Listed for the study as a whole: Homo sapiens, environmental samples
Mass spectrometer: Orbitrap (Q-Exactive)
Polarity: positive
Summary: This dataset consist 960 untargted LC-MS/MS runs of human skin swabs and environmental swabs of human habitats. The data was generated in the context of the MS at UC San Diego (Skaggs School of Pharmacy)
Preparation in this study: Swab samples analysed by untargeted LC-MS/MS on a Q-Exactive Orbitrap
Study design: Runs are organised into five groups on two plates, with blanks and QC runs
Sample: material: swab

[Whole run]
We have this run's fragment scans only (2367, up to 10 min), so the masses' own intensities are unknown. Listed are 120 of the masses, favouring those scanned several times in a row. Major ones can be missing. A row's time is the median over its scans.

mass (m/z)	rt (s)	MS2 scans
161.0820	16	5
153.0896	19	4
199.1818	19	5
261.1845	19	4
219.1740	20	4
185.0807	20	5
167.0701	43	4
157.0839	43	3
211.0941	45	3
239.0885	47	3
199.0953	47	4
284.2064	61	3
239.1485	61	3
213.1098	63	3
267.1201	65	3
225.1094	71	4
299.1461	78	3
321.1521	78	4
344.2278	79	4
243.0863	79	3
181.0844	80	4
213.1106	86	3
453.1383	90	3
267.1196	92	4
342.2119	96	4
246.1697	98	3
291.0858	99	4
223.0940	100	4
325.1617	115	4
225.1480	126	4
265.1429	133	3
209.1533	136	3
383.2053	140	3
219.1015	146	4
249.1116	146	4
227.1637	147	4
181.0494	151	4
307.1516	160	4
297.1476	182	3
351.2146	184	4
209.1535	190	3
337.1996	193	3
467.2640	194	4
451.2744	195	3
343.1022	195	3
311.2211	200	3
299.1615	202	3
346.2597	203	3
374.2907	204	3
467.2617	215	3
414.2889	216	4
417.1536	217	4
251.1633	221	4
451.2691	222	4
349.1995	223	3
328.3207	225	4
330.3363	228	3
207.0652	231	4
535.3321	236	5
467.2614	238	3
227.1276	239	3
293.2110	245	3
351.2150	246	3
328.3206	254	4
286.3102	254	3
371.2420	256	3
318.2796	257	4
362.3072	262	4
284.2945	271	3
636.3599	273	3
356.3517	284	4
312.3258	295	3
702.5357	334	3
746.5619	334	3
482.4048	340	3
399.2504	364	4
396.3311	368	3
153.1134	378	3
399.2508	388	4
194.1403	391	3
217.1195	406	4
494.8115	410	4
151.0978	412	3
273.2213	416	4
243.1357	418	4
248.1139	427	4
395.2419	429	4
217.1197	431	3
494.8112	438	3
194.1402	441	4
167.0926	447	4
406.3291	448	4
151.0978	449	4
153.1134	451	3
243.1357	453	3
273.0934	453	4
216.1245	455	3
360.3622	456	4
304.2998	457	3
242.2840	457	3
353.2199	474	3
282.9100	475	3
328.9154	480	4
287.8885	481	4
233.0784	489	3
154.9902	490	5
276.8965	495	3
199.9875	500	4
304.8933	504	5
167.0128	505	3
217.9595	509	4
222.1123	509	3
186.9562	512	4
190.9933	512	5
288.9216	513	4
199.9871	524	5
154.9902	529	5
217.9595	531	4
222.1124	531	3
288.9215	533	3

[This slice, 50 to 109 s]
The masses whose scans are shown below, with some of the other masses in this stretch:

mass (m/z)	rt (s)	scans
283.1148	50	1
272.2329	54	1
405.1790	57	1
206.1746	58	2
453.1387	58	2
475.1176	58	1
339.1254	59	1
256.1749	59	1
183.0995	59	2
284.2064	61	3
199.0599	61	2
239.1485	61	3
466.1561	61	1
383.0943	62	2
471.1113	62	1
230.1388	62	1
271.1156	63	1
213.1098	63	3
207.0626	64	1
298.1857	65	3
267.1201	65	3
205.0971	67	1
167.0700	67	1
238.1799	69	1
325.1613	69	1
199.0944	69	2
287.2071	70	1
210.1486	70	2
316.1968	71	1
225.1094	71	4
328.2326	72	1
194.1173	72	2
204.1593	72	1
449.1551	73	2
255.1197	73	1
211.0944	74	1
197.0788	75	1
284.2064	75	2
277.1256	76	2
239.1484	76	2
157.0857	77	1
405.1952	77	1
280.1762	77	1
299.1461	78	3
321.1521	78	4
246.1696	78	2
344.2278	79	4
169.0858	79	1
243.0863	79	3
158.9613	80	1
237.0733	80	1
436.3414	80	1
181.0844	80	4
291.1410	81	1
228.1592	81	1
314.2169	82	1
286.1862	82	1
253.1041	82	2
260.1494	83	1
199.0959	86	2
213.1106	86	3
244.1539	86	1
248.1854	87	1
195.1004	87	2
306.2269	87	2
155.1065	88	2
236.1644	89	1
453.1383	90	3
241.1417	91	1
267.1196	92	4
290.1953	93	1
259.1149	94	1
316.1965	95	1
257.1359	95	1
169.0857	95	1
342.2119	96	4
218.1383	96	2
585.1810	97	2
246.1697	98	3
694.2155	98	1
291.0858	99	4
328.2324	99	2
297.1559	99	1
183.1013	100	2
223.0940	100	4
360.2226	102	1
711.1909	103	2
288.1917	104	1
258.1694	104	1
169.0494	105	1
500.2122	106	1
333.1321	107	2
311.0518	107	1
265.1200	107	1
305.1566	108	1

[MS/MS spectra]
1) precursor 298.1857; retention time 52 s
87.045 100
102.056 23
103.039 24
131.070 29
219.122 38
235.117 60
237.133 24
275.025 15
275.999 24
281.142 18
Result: Tentative composition C12H28NO7+.
Peak assignments:
87.045: C4H7O2+
103.039: C4H7O3+
131.070: C6H11O3+
219.122: C10H19O5+
235.117: C10H19O6+
237.133: C10H21O6+ loss of C2H7NO

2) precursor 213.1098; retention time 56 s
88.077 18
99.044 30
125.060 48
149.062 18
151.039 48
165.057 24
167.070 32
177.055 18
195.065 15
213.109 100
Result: Tentative composition C9H18NaO4+. This spectrum alone may not be enough to confirm it. Some main peaks are unassigned, so the spectrum may be mixed.

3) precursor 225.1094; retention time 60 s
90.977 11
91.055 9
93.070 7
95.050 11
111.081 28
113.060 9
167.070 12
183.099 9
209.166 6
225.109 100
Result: Tentative composition C10H18NaO4+. A better scan would help confirm this.

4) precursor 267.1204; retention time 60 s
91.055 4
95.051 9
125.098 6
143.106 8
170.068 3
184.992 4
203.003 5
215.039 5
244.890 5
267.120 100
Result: Tentative composition C12H20NaO5+. A better scan would help confirm this.

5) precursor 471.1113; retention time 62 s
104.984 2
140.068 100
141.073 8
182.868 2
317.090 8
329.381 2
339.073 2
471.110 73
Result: Composition C18H24NaO13+; not identified further. This ion alone may not settle the call. Some main peaks are unassigned, so the spectrum may be mixed.

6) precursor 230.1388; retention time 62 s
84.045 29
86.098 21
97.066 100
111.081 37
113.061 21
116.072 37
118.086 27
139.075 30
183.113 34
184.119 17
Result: Composition C11H20NO4+; not identified further. A better scan would help confirm this.

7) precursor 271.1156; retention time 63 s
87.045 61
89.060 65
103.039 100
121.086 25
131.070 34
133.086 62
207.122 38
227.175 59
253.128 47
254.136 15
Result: Likely magnesium adduct ion: MgC13H20O3Na+.

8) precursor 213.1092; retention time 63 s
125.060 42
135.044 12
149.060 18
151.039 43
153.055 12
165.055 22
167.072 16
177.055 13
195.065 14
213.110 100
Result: Tentative composition C9H18NaO4+. This spectrum alone may not be enough to confirm it.

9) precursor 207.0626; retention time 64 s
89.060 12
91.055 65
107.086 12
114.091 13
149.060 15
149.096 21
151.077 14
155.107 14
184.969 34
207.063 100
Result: Composition C9H12NaO4+; not identified further. This ion alone may not settle the call.

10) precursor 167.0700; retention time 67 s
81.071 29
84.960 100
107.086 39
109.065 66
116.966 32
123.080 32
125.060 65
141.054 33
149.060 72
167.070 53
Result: Composition C9H11O3+; not identified further. May be an in-source fragment.
Peak assignments:
109.065: C7H9O+ loss of C2H2O2
123.080: C8H11O+ loss of CO2
125.060: C7H9O2+ loss of C2H2O
141.054: C7H9O3+ loss of C2H2
149.060: C9H9O2+ loss of H2O
167.070: C9H11O3+ precursor

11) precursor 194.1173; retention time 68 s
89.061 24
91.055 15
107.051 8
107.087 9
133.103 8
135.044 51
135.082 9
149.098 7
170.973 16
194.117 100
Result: Composition C11H16NO2+; not identified further.

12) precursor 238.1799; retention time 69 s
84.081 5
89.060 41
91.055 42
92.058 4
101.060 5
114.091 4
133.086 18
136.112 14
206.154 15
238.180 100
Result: Ion C14H24NO2+, likely [M+H]+ of C14H23NO2; structure open.
Peak assignments:
84.081: C5H10N+ loss of C9H14O2
91.055: C7H7+ loss of C7H17NO2
101.060: C5H9O2+ loss of C9H15N
114.091: C6H12NO+ loss of C8H12O
136.112: C9H14N+ loss of C5H10O2
206.154: C13H20NO+ loss of CH4O
238.180: C14H24NO2+ precursor

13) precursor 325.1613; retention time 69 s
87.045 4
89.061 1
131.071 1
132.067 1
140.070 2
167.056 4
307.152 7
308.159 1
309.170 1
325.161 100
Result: Tentative composition C15H26NaO6+. A better scan would help confirm this.
Peak assignments:
89.061: C4H9O2+
131.071: C6H11O3+ loss of C9H15NaO3
167.056: C5H11O6+ loss of C10H15Na
307.152: C15H24NaO5+ loss of H2O
325.161: C15H26NaO6+ precursor

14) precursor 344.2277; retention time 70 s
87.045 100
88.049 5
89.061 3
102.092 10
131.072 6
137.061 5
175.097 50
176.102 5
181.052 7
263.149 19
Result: [M+NH4]+ of C14H30O8, probably heptaethylene glycol, OCCOCCOCCOCCOCCOCCOCCO. A better scan would help confirm this.
Chance of each structure for C14H30O8 [M+NH4]+:
heptaethylene glycol, OCCOCCOCCOCCOCCOCCOCCO, p=0.72
other, p=0.28
Peak assignments:
87.045: C4H7O2+
175.097: C8H15O4+
263.149: C12H23O6+

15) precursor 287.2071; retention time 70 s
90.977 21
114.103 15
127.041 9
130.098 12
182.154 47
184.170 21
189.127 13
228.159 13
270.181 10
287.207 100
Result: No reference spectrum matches. Formula: undetermined. Neutral losses: NH3 to 270.181. By mass alone: 130.098 C5H12N3O+, 114.103 C5H12N3+.

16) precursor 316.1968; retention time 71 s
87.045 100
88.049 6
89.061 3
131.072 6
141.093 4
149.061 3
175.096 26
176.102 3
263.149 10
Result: Tentative composition C12H30NO8+. This ion alone may not settle the call.
Peak assignments:
87.045: C4H7O2+
263.149: C12H23O6+ loss of 2 H2O + NH3

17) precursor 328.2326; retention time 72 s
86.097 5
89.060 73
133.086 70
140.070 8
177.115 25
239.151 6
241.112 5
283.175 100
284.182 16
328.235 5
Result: Tentative composition C14H34NO7+. Likely class: Organooxygen compounds.
Peak assignments:
89.060: C4H9O2+
133.086: C6H13O3+
177.115: C11H15NO+•
283.175: C12H27O7+ loss of C2H7N
328.235: C14H34NO7+ precursor

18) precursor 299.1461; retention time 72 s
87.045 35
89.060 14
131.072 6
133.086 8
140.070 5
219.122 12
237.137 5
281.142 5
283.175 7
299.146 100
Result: Ion C13H24NaO6+, likely [M+Na]+ of C13H24O6; structure open. A better scan would help confirm this.
Peak assignments:
87.045: C4H7O2+
89.060: C4H9O2+
133.086: C6H13O3+ loss of C7H11NaO3
219.122: C10H19O5+ loss of C3H5NaO
299.146: C13H24NaO6+ precursor

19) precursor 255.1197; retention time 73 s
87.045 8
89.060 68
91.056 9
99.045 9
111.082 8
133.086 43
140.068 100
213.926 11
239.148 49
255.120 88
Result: Tentative composition C11H20NaO5+. This spectrum alone may not be enough to confirm it.

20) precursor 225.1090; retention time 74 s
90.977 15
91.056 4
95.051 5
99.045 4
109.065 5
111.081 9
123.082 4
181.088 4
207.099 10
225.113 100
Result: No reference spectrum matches. Formula: undetermined. Neutral losses: H2O to 207.099. By mass alone: 111.081 C7H11O+, 99.045 C5H7O2+.

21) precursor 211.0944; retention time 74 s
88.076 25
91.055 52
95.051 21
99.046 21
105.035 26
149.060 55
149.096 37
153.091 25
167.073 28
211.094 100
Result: Tentative composition C9H16NaO4+. This spectrum alone may not be enough to confirm it.

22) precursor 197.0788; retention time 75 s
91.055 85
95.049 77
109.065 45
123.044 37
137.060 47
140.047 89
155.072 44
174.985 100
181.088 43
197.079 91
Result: Tentative composition C8H14NaO4+.

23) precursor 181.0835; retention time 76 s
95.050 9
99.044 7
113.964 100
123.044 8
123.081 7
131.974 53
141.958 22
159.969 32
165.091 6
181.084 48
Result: Composition C8H14NaO3+; not identified further. This ion alone may not settle the call. Some main peaks are unassigned, so the spectrum may be mixed.

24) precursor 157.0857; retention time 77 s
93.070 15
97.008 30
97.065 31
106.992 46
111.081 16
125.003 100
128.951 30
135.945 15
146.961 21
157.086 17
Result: Tentative composition C8H13O3+. Some main peaks are unassigned, so the spectrum may be mixed.

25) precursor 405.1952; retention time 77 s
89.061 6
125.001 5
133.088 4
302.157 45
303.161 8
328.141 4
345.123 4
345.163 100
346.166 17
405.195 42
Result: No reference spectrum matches. Tentative formulas, best first: C20H29N4O3S+, score 0.15.

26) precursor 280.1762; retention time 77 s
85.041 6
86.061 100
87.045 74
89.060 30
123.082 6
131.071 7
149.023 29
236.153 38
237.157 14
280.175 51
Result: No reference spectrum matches. Formula: undetermined. By mass alone: 89.060 C4H9O2+, 87.045 C4H7O2+, 86.061 C4H8NO+. Often a marker: 89.060 (polyethylene glycol unit); isomers are possible.

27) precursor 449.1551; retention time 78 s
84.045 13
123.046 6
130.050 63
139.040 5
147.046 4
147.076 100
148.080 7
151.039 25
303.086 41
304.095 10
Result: Ion C21H25N2O9+, likely [M+H]+ of C21H24N2O9; structure open.
Chance of each structure for C21H24N2O9 [M+H]+:
NC(=O)CCC(NCc1c(O)cc(O)c2c1OC(c1ccc(O)c(O)c1)C(O)C2)C(=O)O (in silico), p=0.15
other, p=0.85
Peak assignments:
84.045: C4H6NO+
130.050: C5H8NO3+
147.076: C5H11N2O3+
151.039: C8H7O3+
303.086: C16H15O6+ loss of C5H10N2O3

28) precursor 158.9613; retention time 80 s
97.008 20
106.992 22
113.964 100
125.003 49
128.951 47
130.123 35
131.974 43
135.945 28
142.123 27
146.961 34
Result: Likely salt cluster ion.

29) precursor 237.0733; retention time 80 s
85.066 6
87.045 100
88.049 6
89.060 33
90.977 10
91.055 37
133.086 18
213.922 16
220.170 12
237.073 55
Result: Ion C10H14NaO5+, likely [M+Na]+ of C10H14O5; structure open. A better scan would help confirm this.
Peak assignments:
87.045: C4H7O2+ loss of C6H7NaO3
89.060: C4H9O2+ loss of C6H5NaO3
91.055: C7H7+ loss of C3H7NaO5
133.086: C6H13O3+ loss of C4HNaO2
237.073: C10H14NaO5+ precursor

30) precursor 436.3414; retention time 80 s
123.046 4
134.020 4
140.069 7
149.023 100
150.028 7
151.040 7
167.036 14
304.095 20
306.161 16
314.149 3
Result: Composition C26H46NO4+; not identified further. A better scan would help confirm this.
Chance of each structure for C26H42O4 [M+NH4]+:
Dinonyl phthalate, CCCCCCCCCOC(=O)c1ccccc1C(=O)OCCCCCCCCC, p=0.13
2-octadecoxycarbonylbenzoic acid, CCCCCCCCCCCCCCCCCCOC(=O)c1ccccc1C(=O)O, p=0.06
2-(16-methylheptadecan-7-yloxycarbonyl)benzoic acid, CCCCCCC(CCCCCCCCC(C)C)OC(=O)c1ccccc1C(=O)O, p=0.05
2-(2-methylheptadecan-4-yloxycarbonyl)benzoic acid, CCCCCCCCCCCCCC(CC(C)C)OC(=O)c1ccccc1C(=O)O, p=0.04
Octyl decyl phthalate, CCCCCCCCCCOC(=O)c1ccccc1C(=O)OCCCCCCCC, p=0.03
other, p=0.69
Peak assignments:
149.023: C8H5O3+

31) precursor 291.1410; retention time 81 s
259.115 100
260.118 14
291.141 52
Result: Tentative composition C11H24NaO7+. This ion alone may not settle the call.
Peak assignments:
259.115: C10H20NaO6+ loss of CH4O
291.141: C11H24NaO7+ precursor

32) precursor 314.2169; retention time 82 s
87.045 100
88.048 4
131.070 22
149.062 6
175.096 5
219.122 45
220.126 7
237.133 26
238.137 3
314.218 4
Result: Tentative composition C13H32NO7+. This ion alone may not settle the call.
Peak assignments:
87.045: C4H7O2+
131.070: C6H11O3+
219.122: C10H19O5+
237.133: C10H21O6+
314.218: C13H32NO7+ precursor

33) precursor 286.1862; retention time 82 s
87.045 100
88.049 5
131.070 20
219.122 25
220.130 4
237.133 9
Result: Ion C11H28NO7+, likely [M+NH4]+ of C11H24O7; structure open.
Chance of each structure for C11H24O7 [M+NH4]+:
COC(O)COCCOCCOCCOCCO, p=0.15
other, p=0.85
Peak assignments:
87.045: C4H7O2+
131.070: C6H11O3+
219.122: C10H19O5+
237.133: C10H21O6+

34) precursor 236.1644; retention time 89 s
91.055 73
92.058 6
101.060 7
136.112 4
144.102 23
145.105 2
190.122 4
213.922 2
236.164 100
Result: Ion C14H22NO2+, likely [M]+ of C14H22NO2; structure open.
Chance of each structure for C14H22NO2 [M]+:
C[N+](C)(CCCCC(=O)O)Cc1ccccc1 (in silico), p=0.17
other, p=0.83
Peak assignments:
91.055: C7H7+ loss of C7H15NO2
101.060: C5H9O2+ loss of C9H13N
136.112: C9H14N+ loss of C5H8O2
144.102: C7H14NO2+ loss of C7H8
190.122: C12H16NO+ loss of C2H6O
236.164: C14H22NO2+ precursor

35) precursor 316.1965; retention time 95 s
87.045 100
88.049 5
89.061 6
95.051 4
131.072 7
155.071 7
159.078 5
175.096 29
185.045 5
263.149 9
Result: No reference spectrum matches. Formula: undetermined. By mass alone: 87.045 C4H7O2+.

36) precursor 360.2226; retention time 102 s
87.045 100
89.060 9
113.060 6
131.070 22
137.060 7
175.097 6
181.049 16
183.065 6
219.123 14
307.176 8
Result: Tentative composition C14H34NO9+.
Peak assignments:
87.045: C4H7O2+
89.060: C4H9O2+
113.060: C6H9O2+
131.070: C6H11O3+
137.060: C8H9O2+
175.097: C8H15O4+
181.049: C9H9O4+
183.065: C9H11O4+
307.176: C14H27O7+ loss of 2 H2O + NH3

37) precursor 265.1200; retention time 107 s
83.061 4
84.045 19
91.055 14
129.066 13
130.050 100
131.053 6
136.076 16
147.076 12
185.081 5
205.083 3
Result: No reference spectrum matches. Formula: undetermined. By mass alone: 147.076 C5H11N2O3+, 136.076 C8H10NO+, 130.050 C5H8NO3+, 129.066 C5H9N2O2+, 91.055 C7H7+, 84.045 C4H6NO+. Often a marker: 136.076 (tyrosine immonium), 84.045 (glutamate or glutamine fragment); isomers are possible.

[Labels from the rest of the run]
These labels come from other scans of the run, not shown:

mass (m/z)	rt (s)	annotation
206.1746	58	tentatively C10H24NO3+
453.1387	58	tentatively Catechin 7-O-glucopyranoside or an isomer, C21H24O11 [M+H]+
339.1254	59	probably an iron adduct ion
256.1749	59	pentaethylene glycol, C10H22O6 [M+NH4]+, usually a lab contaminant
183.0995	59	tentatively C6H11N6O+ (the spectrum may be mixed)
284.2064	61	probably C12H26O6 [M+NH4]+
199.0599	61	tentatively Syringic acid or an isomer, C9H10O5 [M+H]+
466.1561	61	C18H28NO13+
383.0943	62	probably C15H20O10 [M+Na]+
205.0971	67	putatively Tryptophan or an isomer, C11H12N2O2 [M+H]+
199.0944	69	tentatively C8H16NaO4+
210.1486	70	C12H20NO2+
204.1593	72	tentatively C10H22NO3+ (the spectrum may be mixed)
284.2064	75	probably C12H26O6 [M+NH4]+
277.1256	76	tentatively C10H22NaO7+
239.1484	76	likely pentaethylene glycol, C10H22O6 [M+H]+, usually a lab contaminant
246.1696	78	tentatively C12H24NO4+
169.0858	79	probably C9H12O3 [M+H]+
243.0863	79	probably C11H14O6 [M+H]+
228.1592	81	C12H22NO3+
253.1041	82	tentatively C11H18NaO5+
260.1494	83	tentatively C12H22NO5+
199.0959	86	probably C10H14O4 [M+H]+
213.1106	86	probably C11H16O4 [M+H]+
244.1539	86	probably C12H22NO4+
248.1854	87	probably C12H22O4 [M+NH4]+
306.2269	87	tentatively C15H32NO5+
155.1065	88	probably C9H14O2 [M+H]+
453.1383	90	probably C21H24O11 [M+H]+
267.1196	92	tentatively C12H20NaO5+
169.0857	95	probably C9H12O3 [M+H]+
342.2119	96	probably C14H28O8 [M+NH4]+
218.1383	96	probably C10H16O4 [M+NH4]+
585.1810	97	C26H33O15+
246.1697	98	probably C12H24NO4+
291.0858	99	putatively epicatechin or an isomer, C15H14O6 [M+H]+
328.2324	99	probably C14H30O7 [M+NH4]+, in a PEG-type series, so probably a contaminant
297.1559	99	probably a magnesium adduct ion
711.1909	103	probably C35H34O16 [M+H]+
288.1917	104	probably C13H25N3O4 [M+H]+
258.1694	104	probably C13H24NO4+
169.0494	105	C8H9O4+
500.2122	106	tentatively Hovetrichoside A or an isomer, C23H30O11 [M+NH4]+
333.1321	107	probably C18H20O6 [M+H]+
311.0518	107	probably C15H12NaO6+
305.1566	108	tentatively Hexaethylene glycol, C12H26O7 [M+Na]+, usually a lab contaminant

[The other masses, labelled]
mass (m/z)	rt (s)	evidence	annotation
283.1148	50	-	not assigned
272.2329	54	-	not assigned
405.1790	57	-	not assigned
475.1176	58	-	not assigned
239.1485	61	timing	probably [M+H]+ of the molecule that gives 256.1749 (pentaethylene glycol), usually a lab contaminant
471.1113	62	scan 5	probably C18H24NaO13+ (the spectrum may be mixed)
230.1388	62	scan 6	probably C11H20NO4+
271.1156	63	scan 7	probably a magnesium adduct ion
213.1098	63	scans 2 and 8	tentatively C9H18NaO4+ (the spectrum may be mixed)
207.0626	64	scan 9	probably C9H12NaO4+
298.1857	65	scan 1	tentatively C12H28NO7+
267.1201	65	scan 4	tentatively C12H20NaO5+
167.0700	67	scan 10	C9H11O3+
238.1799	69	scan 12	probably C14H23NO2 [M+H]+
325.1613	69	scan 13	tentatively C15H26NaO6+
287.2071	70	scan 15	not assigned
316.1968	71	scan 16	tentatively C12H30NO8+
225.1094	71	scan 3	tentatively C10H18NaO4+
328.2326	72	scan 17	tentatively C14H34NO7+
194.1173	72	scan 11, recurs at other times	probably C11H16NO2+ (perhaps background, or a peak's tail)
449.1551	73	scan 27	probably C21H24N2O9 [M+H]+
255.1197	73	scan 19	tentatively C11H20NaO5+
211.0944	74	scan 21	tentatively C9H16NaO4+
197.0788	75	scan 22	tentatively C8H14NaO4+
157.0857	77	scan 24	tentatively C8H13O3+ (the spectrum may be mixed)
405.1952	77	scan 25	not assigned
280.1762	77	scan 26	not assigned
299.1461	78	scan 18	probably C13H24O6 [M+Na]+
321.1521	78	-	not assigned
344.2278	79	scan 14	likely heptaethylene glycol, C14H30O8 [M+NH4]+, usually a lab contaminant
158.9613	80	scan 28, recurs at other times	probably a salt cluster ion (perhaps background, or a peak's tail)
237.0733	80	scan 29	probably C10H14O5 [M+Na]+
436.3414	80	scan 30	probably C26H46NO4+
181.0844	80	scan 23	probably C8H14NaO3+ (the spectrum may be mixed)
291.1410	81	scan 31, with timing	probably [M+Na]+ of the molecule that gives 286.1862 (C11H24O7)
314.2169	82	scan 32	tentatively C13H32NO7+
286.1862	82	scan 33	probably C11H24O7 [M+NH4]+
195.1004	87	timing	probably [M+H-H2O]+ of the molecule that gives 213.1106 (C11H16O4)
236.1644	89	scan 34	probably C14H22NO2 [M]+
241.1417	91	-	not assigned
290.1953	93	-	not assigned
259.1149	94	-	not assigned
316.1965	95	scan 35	not assigned
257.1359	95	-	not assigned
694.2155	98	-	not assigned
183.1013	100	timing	probably [M+H-H2O]+ of the molecule that gives 218.1383 (C10H16O4)
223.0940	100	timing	probably [M+Na]+ of the molecule that gives 218.1383 (C10H16O4)
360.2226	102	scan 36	tentatively C14H34NO9+
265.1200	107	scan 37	not assigned

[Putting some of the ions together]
- At 59 s, 2 masses probably come from one molecule, pentaethylene glycol (C10H22O6), usually a lab contaminant: 256.1749 [M+NH4]+ and 239.1485 [M+H]+.
- At 82 s, 2 masses probably come from one molecule, C11H24O7: 286.1862 [M+NH4]+ and 291.1410 [M+Na]+.
- At 86 s, 2 masses probably come from one molecule, C11H16O4: 213.1106 [M+H]+ and 195.1004 [M+H-H2O]+.
- At 96 s, 3 masses probably come from one molecule, C10H16O4: 218.1383 [M+NH4]+, 223.0940 [M+Na]+ and 183.1013 [M+H-H2O]+.